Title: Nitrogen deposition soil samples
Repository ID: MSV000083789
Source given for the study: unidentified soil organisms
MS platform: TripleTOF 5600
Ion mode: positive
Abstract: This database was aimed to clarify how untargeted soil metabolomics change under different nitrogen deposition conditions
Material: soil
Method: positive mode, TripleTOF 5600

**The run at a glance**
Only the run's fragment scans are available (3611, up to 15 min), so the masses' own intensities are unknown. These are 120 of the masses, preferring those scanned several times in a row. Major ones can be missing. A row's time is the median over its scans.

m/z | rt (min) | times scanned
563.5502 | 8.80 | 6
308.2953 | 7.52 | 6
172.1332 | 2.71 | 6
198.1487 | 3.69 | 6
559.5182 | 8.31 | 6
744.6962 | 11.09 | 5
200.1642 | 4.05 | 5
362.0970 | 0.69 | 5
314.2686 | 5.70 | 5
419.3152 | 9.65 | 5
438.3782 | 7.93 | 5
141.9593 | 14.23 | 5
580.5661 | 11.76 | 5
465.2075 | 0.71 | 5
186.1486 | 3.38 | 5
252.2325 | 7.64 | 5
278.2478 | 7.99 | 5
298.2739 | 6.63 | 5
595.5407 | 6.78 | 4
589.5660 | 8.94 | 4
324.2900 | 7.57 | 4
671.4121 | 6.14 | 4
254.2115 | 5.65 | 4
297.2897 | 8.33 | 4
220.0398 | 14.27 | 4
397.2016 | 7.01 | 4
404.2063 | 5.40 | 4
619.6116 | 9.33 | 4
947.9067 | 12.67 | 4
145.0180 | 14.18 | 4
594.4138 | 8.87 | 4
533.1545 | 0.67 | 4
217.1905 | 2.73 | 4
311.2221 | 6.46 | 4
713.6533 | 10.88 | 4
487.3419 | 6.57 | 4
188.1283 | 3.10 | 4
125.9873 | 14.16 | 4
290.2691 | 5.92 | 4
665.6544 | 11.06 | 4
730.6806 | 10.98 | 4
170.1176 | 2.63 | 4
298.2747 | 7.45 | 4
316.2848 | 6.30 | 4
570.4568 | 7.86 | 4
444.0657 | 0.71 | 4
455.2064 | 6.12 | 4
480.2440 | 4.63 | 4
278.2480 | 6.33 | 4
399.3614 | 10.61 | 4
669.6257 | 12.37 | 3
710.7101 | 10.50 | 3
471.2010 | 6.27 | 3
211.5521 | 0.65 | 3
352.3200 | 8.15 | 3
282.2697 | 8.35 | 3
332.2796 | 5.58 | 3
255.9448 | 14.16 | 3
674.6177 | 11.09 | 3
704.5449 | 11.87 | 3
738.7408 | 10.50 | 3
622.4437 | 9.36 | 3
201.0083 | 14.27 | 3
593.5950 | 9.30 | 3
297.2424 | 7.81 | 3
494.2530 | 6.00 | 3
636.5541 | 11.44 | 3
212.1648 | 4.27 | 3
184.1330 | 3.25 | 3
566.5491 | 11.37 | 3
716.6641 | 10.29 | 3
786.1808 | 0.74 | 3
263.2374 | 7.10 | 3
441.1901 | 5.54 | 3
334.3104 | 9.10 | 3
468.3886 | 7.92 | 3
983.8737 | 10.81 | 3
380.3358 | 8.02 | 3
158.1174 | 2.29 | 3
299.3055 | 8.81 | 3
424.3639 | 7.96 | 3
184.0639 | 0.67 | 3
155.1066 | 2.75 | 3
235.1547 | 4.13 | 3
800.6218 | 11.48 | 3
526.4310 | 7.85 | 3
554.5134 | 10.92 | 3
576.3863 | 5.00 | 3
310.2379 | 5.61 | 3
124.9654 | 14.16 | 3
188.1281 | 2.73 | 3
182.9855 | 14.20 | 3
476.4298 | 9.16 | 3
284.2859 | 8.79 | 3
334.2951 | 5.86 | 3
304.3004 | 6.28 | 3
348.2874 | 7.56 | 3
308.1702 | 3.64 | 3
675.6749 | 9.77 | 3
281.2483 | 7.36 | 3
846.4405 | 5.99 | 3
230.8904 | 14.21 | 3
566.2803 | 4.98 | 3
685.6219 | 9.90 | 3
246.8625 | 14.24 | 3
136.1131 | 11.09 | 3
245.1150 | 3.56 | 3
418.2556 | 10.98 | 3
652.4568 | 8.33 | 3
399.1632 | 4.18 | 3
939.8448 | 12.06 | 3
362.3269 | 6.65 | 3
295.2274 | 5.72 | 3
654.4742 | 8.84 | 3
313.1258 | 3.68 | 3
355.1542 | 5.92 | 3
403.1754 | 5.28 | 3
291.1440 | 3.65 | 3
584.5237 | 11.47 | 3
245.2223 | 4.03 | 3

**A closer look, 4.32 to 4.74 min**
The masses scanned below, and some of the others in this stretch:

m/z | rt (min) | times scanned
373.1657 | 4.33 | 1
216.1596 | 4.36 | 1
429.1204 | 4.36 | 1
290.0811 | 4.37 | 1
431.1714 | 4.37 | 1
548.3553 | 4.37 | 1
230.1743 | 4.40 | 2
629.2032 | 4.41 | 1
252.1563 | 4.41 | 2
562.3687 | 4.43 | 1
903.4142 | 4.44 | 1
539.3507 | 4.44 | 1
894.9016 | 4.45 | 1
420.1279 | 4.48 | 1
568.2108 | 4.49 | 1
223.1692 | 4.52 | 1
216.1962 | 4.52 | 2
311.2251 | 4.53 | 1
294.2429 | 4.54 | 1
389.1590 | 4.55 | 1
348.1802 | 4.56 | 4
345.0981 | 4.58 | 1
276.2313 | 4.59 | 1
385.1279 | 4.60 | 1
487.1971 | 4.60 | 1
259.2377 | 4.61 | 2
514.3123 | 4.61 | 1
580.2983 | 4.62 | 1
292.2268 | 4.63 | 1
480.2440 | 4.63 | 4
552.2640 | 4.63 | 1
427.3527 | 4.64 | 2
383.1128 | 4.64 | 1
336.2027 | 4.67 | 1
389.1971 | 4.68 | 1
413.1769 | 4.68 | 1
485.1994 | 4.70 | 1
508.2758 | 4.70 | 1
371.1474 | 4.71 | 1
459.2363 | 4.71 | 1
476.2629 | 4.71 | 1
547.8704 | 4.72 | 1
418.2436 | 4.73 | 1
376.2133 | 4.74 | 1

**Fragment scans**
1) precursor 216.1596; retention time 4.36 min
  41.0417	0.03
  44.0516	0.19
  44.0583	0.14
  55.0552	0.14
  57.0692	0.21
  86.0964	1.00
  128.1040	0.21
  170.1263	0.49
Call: [M+H]+ of C11H21NO3; best candidate, uncertain: Ethyl 3-(N-butylacetamido)propionate, CCCCN(CCC(=O)OCC)C(C)=O. (p = 0.65). Class: Carboxylic acids and derivatives.
Peak assignments:
  m/z 55.0552 C4H7+
  m/z 57.0692 C4H9+
  m/z 86.0964 C5H12N+
Ranked candidates for C11H21NO3 [M+H]+:
  Ethyl 3-(N-butylacetamido)propionate, CCCCN(CCC(=O)OCC)C(C)=O (65%)
  none of these (35%)

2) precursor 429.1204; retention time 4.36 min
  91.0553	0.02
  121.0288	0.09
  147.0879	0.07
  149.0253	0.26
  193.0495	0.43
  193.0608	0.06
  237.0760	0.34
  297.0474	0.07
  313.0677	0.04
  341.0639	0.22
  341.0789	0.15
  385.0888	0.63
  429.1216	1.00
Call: Tentatively O=C1OCCOCCOC(=O)c2ccc(cc2)C(=O)OCCOC(=O)c2ccc1cc2 or a related isomer (C22H20O9, [M+H]+). (p = 0.51).
Peak assignments:
  m/z 121.0288 C7H5O2+
  m/z 149.0253 C8H5O3+
  m/z 193.0495 C10H9O4+
  m/z 237.0760 C12H13O5+
  m/z 341.0639 C18H13O7+
  m/z 385.0888 C20H17O8+
  m/z 429.1216 C22H21O9+ (precursor)
Ranked candidates for C22H20O9 [M+H]+:
  O=C1OCCOCCOC(=O)c2ccc(cc2)C(=O)OCCOC(=O)c2ccc1cc2 (41%)
  O=C1OCCOCCOC(=O)c2cccc(c2)C(=O)OCCOC(=O)c2cccc1c2 (19%)
  O=C1OCCOCCOC(=O)c2ccccc2C(=O)OCCOC(=O)c2ccccc21 (4%)
  none of these (36%)

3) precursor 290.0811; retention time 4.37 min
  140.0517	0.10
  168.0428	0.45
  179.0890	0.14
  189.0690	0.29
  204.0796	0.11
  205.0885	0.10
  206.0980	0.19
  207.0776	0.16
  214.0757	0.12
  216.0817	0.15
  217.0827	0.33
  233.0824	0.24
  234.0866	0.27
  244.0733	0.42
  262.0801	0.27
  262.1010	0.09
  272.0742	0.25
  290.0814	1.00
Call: The ion is C18H12NO3+. This scan alone may not settle the call.

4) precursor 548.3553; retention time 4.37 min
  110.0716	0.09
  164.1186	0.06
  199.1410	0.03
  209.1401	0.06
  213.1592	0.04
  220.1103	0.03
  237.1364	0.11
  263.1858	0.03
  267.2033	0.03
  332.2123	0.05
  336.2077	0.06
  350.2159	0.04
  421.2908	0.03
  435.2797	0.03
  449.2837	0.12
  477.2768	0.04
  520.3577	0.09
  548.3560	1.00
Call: Ion C27H46N7O5+, likely [M+H]+ of C27H45N7O5; structure open. (p = 0.75).
Peak assignments:
  m/z 110.0716 C5H8N3+
  m/z 164.1186 C9H14N3+
  m/z 213.1592 C11H21N2O2+
  m/z 237.1364 C11H17N4O2+
  m/z 267.2033 C10H27N4O4+
  m/z 421.2908 C21H37N6O3+
  m/z 435.2797 C26H35N4O2+
  m/z 449.2837 C22H37N6O4+
  m/z 520.3577 C26H46N7O4+
  m/z 548.3560 C27H46N7O5+ (precursor)

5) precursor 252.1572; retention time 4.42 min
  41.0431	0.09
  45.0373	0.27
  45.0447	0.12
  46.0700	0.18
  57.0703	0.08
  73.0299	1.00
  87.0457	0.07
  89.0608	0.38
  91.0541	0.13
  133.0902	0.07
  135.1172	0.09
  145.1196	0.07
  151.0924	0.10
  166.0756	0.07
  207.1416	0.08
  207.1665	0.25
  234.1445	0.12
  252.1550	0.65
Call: Ion C12H23NNaO3+, likely [M+Na]+ of C12H23NO3; structure open. (p = 0.93). Class: Fatty Acyls. This ion alone may not settle the call.
Peak assignments:
  m/z 57.0703 C4H9+
  m/z 73.0299 C3H5O2+
  m/z 87.0457 C4H7O2+
  m/z 91.0541 C7H7+
  m/z 135.1172 C10H15+
  m/z 234.1445 C12H21NNaO2+
  m/z 252.1550 C12H23NNaO3+ (precursor)

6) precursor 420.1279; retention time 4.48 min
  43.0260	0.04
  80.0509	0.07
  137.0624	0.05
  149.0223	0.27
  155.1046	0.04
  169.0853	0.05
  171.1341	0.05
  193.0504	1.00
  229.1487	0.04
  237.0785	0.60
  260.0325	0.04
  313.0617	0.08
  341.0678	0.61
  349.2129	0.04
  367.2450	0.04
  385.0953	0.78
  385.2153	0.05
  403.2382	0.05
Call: The ion is C20H22NO9+. (p = 0.99). Class: Benzene and substituted derivatives.
Peak assignments:
  m/z 149.0223 C8H5O3+
  m/z 169.0853 C9H13O3+
  m/z 193.0504 C10H9O4+
  m/z 341.0678 C18H13O7+
  m/z 385.0953 C20H17O8+

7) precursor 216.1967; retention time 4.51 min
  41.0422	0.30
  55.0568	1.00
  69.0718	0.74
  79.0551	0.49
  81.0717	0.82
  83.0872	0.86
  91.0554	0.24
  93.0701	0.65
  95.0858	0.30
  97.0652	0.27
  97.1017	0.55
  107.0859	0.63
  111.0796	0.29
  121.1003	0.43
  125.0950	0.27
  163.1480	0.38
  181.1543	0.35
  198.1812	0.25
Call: The ion is C12H26NO2+. (p = 1.00).
Peak assignments:
  m/z 79.0551 C6H7+
  m/z 81.0717 C6H9+
  m/z 83.0872 C6H11+
  m/z 91.0554 C7H7+
  m/z 93.0701 C7H9+
  m/z 95.0858 C7H11+
  m/z 97.0652 C6H9O+
  m/z 97.1017 C7H13+
  m/z 107.0859 C8H11+
  m/z 111.0796 C7H11O+
  m/z 121.1003 C9H13+
  m/z 163.1480 C12H19+
Ranked candidates for C12H25NO2 [M+H]+:
  12-hydroxydodecanamide, NC(=O)CCCCCCCCCCCO (15%)
  3-hydroxydodecanamide, CCCCCCCCCC(O)CC(N)=O (7%)
  none of these (78%)

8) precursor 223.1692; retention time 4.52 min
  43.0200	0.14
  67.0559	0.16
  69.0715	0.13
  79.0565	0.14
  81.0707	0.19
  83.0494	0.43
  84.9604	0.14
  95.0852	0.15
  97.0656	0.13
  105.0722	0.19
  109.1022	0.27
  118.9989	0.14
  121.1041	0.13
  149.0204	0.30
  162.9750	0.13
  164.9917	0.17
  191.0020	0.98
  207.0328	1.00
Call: Ion C14H23O2+, likely [M+H]+ of C14H22O2; structure open. Much of the strong signal is not assigned to this ion.

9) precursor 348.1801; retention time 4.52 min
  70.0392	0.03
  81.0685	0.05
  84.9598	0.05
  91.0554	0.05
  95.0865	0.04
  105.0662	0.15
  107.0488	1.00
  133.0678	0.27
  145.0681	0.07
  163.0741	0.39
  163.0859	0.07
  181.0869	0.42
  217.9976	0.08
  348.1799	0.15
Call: [M+NH4]+ of C19H22O5; best candidate, uncertain: OCC(O)COc1ccc(Cc2ccc(OCC3CO3)cc2)cc1. (p = 0.60). Class: Benzene and substituted derivatives.
Peak assignments:
  m/z 81.0685 C6H9+
  m/z 91.0554 C7H7+
  m/z 107.0488 C7H7O+
  m/z 163.0741 C10H11O2+
  m/z 181.0869 C10H13O3+
  m/z 348.1799 C19H26NO5+ (precursor)
Ranked candidates for C19H22O5 [M+NH4]+:
  OCC(O)COc1ccc(Cc2ccc(OCC3CO3)cc2)cc1 (60%)
  none of these (40%)

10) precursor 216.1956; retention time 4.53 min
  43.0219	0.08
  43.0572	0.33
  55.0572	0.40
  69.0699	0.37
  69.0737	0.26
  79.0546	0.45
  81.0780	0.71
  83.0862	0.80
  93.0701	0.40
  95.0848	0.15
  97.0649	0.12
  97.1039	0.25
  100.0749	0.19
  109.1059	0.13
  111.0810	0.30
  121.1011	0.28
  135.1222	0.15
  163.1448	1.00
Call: Ion C12H26NO2+, likely [M+H]+ of C12H25NO2; structure open.

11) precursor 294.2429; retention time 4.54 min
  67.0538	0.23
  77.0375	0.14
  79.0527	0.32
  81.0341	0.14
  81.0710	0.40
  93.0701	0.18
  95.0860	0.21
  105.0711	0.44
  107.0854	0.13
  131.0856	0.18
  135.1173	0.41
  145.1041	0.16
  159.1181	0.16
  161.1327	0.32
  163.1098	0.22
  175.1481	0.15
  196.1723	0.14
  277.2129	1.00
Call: Tentative composition C18H32NO2+. (p = 0.87).
Peak assignments:
  m/z 67.0538 C5H7+
  m/z 77.0375 C6H5+
  m/z 81.0341 C5H5O+
  m/z 81.0710 C6H9+
  m/z 93.0701 C7H9+
  m/z 95.0860 C7H11+
  m/z 105.0711 C8H9+
  m/z 107.0854 C8H11+
  m/z 131.0856 C10H11+
  m/z 135.1173 C10H15+
  m/z 159.1181 C12H15+
  m/z 161.1327 C12H17+
  m/z 175.1481 C13H19+
Ranked candidates for C18H28O2 [M+NH4]+:
  19 norandrosterone, CC12CCC3C4CCC(O)CC4CCC3C1CCC2=O (14%)
  17beta-hydroxy-5beta-estran-3-one, CC12CCC3C4CCC(=O)CC4CCC3C1CCC2O (5%)
  CC12CCCC1C1CCC3OC(=O)CCC3(C)C1CC2 (4%)
  none of these (77%)

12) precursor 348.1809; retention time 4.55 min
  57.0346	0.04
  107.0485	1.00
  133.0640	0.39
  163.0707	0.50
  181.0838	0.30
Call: Ion C19H26NO5+, likely [M+NH4]+ of C19H22O5; structure open. (p = 0.91).
Peak assignments:
  m/z 107.0485 C7H7O+
  m/z 133.0640 C9H9O+
Ranked candidates for C19H22O5 [M+NH4]+:
  OCC(O)COc1ccc(Cc2ccc(OCC3CO3)cc2)cc1 (16%)
  none of these (84%)

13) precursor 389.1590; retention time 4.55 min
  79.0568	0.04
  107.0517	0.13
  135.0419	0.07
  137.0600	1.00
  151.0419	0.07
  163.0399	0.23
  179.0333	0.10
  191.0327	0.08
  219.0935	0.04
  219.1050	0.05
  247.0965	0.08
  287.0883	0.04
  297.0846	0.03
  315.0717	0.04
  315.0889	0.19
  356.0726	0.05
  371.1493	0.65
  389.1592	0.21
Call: Ion C21H25O7+, likely [M+H]+ of C21H24O7; structure open. (p = 0.95).
Peak assignments:
  m/z 137.0600 C8H9O2+
  m/z 163.0399 C9H7O3+
  m/z 179.0333 C9H7O4+
  m/z 191.0327 C10H7O4+
  m/z 247.0965 C14H15O4+
  m/z 315.0889 C17H15O6+
  m/z 371.1493 C21H23O6+
  m/z 389.1592 C21H25O7+ (precursor)

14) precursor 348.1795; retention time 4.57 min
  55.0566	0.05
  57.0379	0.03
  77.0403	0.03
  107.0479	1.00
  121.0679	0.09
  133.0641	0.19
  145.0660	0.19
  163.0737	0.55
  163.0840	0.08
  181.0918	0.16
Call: Ion C19H26NO5+, likely [M+NH4]+ of C19H22O5; structure open. (p = 0.87).
Peak assignments:
  m/z 107.0479 C7H7O+
  m/z 133.0641 C9H9O+
  m/z 145.0660 C10H9O+
Ranked candidates for C19H22O5 [M+NH4]+:
  OCC(O)COc1ccc(Cc2ccc(OCC3CO3)cc2)cc1 (15%)
  none of these (85%)

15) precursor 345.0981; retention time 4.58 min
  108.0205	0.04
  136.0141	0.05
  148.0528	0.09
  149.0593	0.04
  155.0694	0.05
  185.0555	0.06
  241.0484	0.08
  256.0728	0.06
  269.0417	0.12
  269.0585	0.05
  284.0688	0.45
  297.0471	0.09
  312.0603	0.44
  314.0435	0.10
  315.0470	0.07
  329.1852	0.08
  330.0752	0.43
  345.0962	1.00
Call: Ion C18H17O7+, likely [M+H]+ of C18H16O7; structure open. (p = 0.95). Class: Flavonoids.
Peak assignments:
  m/z 149.0593 C9H9O2+
  m/z 155.0694 C8H11O3+
  m/z 241.0484 C14H9O4+
  m/z 345.0962 C18H17O7+ (precursor)
Ranked candidates for C18H16O7 [M+H]+:
  Cirsilineol, COc1cc(-c2cc(=O)c3c(O)c(OC)c(OC)cc3o2)ccc1O (50%)
  Eupatorin, COc1ccc(-c2cc(=O)c3c(O)c(OC)c(OC)cc3o2)cc1O (31%)
  none of these (19%)

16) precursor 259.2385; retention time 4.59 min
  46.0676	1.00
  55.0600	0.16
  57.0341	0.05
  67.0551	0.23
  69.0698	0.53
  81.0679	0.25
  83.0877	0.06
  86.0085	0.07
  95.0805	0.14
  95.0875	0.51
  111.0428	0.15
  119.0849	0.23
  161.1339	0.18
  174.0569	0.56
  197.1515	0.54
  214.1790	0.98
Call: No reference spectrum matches. No confident formula. By mass alone: 69.0698 C5H9+, 67.0551 C5H7+, 57.0341 C3H5O+.

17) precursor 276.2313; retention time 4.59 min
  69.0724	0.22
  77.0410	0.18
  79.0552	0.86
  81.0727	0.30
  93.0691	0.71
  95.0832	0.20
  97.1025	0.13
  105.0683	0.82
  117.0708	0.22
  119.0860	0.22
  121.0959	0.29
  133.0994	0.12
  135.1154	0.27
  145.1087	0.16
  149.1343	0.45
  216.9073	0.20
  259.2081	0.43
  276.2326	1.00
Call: Tentative composition C18H30NO+. (p = 0.81).
Peak assignments:
  m/z 79.0552 C6H7+
  m/z 93.0691 C7H9+
  m/z 97.1025 C7H13+
  m/z 117.0708 C9H9+
  m/z 119.0860 C9H11+
  m/z 149.1343 C11H17+
  m/z 259.2081 C18H27O+
  m/z 276.2326 C18H30NO+ (precursor)

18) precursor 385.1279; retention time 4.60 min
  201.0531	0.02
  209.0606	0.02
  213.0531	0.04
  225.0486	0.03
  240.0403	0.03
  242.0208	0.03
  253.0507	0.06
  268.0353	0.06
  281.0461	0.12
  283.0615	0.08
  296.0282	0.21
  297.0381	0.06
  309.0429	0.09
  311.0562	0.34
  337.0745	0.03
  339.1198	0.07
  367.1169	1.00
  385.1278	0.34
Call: Ion C21H21O7+, likely [M+H]+ of C21H20O7; structure open. (p = 0.94). Class: Isoflavonoids.
Peak assignments:
  m/z 253.0507 C15H9O4+
  m/z 281.0461 C16H9O5+
  m/z 283.0615 C16H11O5+
  m/z 297.0381 C16H9O6+
  m/z 311.0562 C17H11O6+
  m/z 367.1169 C21H19O6+
  m/z 385.1278 C21H21O7+ (precursor)

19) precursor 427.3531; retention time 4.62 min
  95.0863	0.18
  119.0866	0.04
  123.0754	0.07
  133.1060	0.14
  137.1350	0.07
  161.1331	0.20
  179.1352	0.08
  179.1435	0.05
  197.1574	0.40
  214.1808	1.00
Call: Tentative composition C24H47N2O4+. (p = 0.65).
Peak assignments:
  m/z 95.0863 C7H11+
  m/z 119.0866 C9H11+
  m/z 123.0754 C3H11N2O3+
  m/z 161.1331 C12H17+
  m/z 179.1435 C12H19O+
  m/z 214.1808 C12H24NO2+

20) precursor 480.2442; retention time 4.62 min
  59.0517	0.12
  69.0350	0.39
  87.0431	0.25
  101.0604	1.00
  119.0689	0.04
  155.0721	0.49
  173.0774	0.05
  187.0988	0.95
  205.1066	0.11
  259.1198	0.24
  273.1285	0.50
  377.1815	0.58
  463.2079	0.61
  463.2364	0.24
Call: The ion is C21H38NO11+. (p = 0.99). Class: Carboxylic acids and derivatives.
Peak assignments:
  m/z 69.0350 C4H5O+
  m/z 87.0431 C4H7O2+
  m/z 101.0604 C5H9O2+
  m/z 119.0689 C5H11O3+
  m/z 155.0721 C8H11O3+
  m/z 205.1066 C9H17O5+
  m/z 259.1198 C12H19O6+
  m/z 377.1815 C17H29O9+

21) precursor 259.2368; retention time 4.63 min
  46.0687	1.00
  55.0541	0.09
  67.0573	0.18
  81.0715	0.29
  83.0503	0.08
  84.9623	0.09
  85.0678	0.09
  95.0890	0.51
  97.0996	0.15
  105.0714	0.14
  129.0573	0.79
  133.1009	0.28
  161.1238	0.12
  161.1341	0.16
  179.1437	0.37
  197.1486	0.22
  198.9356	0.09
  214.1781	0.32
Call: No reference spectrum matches. No confident formula. Losses from the precursor: C2H7N to 214.1781. By mass alone: 55.0541 C4H7+.

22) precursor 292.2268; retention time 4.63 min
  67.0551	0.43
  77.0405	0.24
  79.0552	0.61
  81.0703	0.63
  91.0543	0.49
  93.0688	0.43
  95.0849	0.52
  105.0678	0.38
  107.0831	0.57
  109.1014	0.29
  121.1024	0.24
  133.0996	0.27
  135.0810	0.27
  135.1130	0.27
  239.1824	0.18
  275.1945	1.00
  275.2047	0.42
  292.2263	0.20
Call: The ion is C18H30NO2+. (p = 0.97).
Peak assignments:
  m/z 67.0551 C5H7+
  m/z 79.0552 C6H7+
  m/z 81.0703 C6H9+
  m/z 91.0543 C7H7+
  m/z 93.0688 C7H9+
  m/z 95.0849 C7H11+
  m/z 109.1014 C8H13+
  m/z 121.1024 C9H13+
  m/z 135.0810 C9H11O+
  m/z 239.1824 C18H23+
  m/z 292.2263 C18H30NO2+ (precursor)
Ranked candidates for C18H26O2 [M+NH4]+:
  Nandrolone, CC12CCC3C4CCC(=O)C=C4CCC3C1CCC2O (10%)
  (5alpha)-Estrane-3,17-dione, CC12CCC3C4CCC(=O)CC4CCC3C1CCC2=O (4%)
  19-Nordehydroepiandrosterone, CC12CCC3C4CCC(O)CC4=CCC3C1CCC2=O (3%)
  none of these (83%)

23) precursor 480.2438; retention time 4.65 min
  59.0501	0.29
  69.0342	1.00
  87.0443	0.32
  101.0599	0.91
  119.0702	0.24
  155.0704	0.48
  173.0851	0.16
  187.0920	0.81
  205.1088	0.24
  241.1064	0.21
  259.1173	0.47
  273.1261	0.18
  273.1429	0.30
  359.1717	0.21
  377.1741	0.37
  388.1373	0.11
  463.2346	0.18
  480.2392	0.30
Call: Ion C21H38NO11+, likely [M+NH4]+ of C21H34O11; structure open. (p = 0.95). Class: Carboxylic acids and derivatives.
Peak assignments:
  m/z 59.0501 C3H7O+
  m/z 69.0342 C4H5O+
  m/z 87.0443 C4H7O2+
  m/z 101.0599 C5H9O2+
  m/z 119.0702 C5H11O3+
  m/z 155.0704 C8H11O3+
  m/z 205.1088 C9H17O5+
  m/z 241.1064 C12H17O5+
  m/z 259.1173 C12H19O6+
  m/z 359.1717 C17H27O8+
Ranked candidates for C21H34O11 [M+NH4]+:
  COC(=O)CC(C)OC(=O)CC(C)OC(=O)CC(C)OC(=O)CC(C)OC(=O)CC(C)O (in silico) (12%)
  COC(C)CC(=O)OC(C)CC(=O)OC(C)CC(=O)OC(C)CC(=O)OC(C)CC(=O)O (in silico) (5%)
  none of these (83%)

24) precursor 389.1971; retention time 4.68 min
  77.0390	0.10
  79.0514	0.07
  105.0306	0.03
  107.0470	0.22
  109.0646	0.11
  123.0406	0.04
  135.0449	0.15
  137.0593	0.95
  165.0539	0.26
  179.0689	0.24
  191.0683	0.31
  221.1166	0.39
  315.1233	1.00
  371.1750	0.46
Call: Ion C22H29O6+, likely [M+H]+ of C22H28O6; structure open. (p = 0.96).
Peak assignments:
  m/z 77.0390 C6H5+
  m/z 109.0646 C7H9O+
  m/z 135.0449 C8H7O2+
  m/z 137.0593 C8H9O2+
  m/z 165.0539 C9H9O3+
  m/z 179.0689 C10H11O3+
  m/z 221.1166 C13H17O3+
  m/z 315.1233 C18H19O5+

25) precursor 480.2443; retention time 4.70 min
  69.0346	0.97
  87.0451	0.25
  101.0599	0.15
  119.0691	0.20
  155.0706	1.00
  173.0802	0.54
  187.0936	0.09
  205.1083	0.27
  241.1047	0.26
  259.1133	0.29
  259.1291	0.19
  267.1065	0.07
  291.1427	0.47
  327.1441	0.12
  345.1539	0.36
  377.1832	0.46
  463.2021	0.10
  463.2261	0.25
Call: Ion C21H38NO11+, likely [M+NH4]+ of C21H34O11; structure open. (p = 0.94). Class: Carboxylic acids and derivatives.
Peak assignments:
  m/z 69.0346 C4H5O+
  m/z 87.0451 C4H7O2+
  m/z 101.0599 C5H9O2+
  m/z 119.0691 C5H11O3+
  m/z 155.0706 C8H11O3+
  m/z 173.0802 C8H13O4+
  m/z 205.1083 C9H17O5+
  m/z 259.1133 C19H15O+
  m/z 267.1065 C10H19O8+
  m/z 291.1427 C13H23O7+
  m/z 345.1539 C16H25O8+
  m/z 377.1832 C17H29O9+
Ranked candidates for C21H34O11 [M+NH4]+:
  COC(=O)CC(C)OC(=O)CC(C)OC(=O)CC(C)OC(=O)CC(C)OC(=O)CC(C)O (in silico) (20%)
  none of these (80%)

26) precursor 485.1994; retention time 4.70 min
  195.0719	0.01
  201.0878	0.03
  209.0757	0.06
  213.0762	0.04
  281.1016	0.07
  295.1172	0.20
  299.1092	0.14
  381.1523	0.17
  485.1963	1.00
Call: Comes out with scan 23, and together they fit one molecule, C21H34O11, as [M+NH4]+ there and [M+Na]+ here. So this ion is probably C21H34NaO11+.
Peak assignments:
  m/z 201.0878 C11H14NaO2+
  m/z 213.0762 C10H13O5+
  m/z 299.1092 C12H20NaO7+
  m/z 485.1963 C21H34NaO11+ (precursor)
Ranked candidates for C21H34O11 [M+Na]+:
  COC(=O)CC(C)OC(=O)CC(C)OC(=O)CC(C)OC(=O)CC(C)OC(=O)CC(C)O (in silico) (23%)
  none of these (77%)

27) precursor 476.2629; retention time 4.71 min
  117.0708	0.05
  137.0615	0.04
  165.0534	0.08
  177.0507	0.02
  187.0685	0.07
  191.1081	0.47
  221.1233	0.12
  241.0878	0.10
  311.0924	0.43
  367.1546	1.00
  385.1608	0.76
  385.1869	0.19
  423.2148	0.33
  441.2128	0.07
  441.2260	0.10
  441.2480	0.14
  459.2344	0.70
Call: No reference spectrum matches. No confident formula. Losses from the precursor: NH3 to 459.2344, H2O + NH3 to 441.2260. By mass alone: 117.0708 C9H9+.

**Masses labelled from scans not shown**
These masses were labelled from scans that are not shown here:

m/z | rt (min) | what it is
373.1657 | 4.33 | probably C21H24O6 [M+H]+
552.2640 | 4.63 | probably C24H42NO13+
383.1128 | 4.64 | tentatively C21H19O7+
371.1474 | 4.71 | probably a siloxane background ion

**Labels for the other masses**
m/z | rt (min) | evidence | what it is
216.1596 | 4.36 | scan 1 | tentatively Ethyl 3-(N-butylacetamido)propionate, C11H21NO3 [M+H]+
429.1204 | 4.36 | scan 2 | tentatively O=C1OCCOCCOC(=O)c2ccc(cc2)C(=O)OCCOC(=O)c2ccc1cc2 or an isomer, C22H20O9 [M+H]+, usually a lab contaminant
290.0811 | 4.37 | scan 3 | probably C18H12NO3+
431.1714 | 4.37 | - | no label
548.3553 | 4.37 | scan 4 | probably C27H45N7O5 [M+H]+
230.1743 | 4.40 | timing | probably [M+H]+ of the molecule that gives 252.1563 (C12H23NO3)
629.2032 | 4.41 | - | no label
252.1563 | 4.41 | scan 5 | probably C12H23NO3 [M+Na]+
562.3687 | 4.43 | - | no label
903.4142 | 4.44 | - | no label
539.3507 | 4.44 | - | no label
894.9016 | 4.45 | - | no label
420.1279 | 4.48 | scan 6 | C20H22NO9+
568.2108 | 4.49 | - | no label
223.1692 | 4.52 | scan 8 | probably C14H22O2 [M+H]+ (the spectrum may be mixed)
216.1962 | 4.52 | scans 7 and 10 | probably C12H25NO2 [M+H]+
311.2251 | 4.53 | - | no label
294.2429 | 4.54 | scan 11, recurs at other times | tentatively C18H32NO2+ (perhaps background, or a peak's tail)
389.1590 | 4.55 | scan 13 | probably C21H24O7 [M+H]+
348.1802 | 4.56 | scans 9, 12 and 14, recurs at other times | tentatively OCC(O)COc1ccc(Cc2ccc(OCC3CO3)cc2)cc1, C19H22O5 [M+NH4]+ (perhaps background, or a peak's tail)
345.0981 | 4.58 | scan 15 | probably C18H16O7 [M+H]+
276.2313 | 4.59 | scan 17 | tentatively C18H30NO+
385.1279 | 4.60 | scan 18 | probably C21H20O7 [M+H]+
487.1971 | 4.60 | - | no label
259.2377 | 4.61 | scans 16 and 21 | no label
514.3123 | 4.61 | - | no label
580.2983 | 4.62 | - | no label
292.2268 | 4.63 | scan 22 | C18H30NO2+
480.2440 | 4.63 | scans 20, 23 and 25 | probably C21H34O11 [M+NH4]+
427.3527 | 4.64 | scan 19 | tentatively C24H47N2O4+
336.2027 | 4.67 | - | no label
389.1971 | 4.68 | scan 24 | probably C22H28O6 [M+H]+
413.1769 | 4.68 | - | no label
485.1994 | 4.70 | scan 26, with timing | probably [M+Na]+ of the molecule that gives 480.2440 (C21H34O11)
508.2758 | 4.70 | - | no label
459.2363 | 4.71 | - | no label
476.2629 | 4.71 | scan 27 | no label
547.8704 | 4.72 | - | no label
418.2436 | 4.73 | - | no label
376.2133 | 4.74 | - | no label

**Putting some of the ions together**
- At 4.41 min, 2 masses probably come from one molecule, C12H23NO3: 252.1563 [M+Na]+ and 230.1743 [M+H]+.
- At 4.63 min, 2 masses probably come from one molecule, C21H34O11: 480.2440 [M+NH4]+ and 485.1994 [M+Na]+.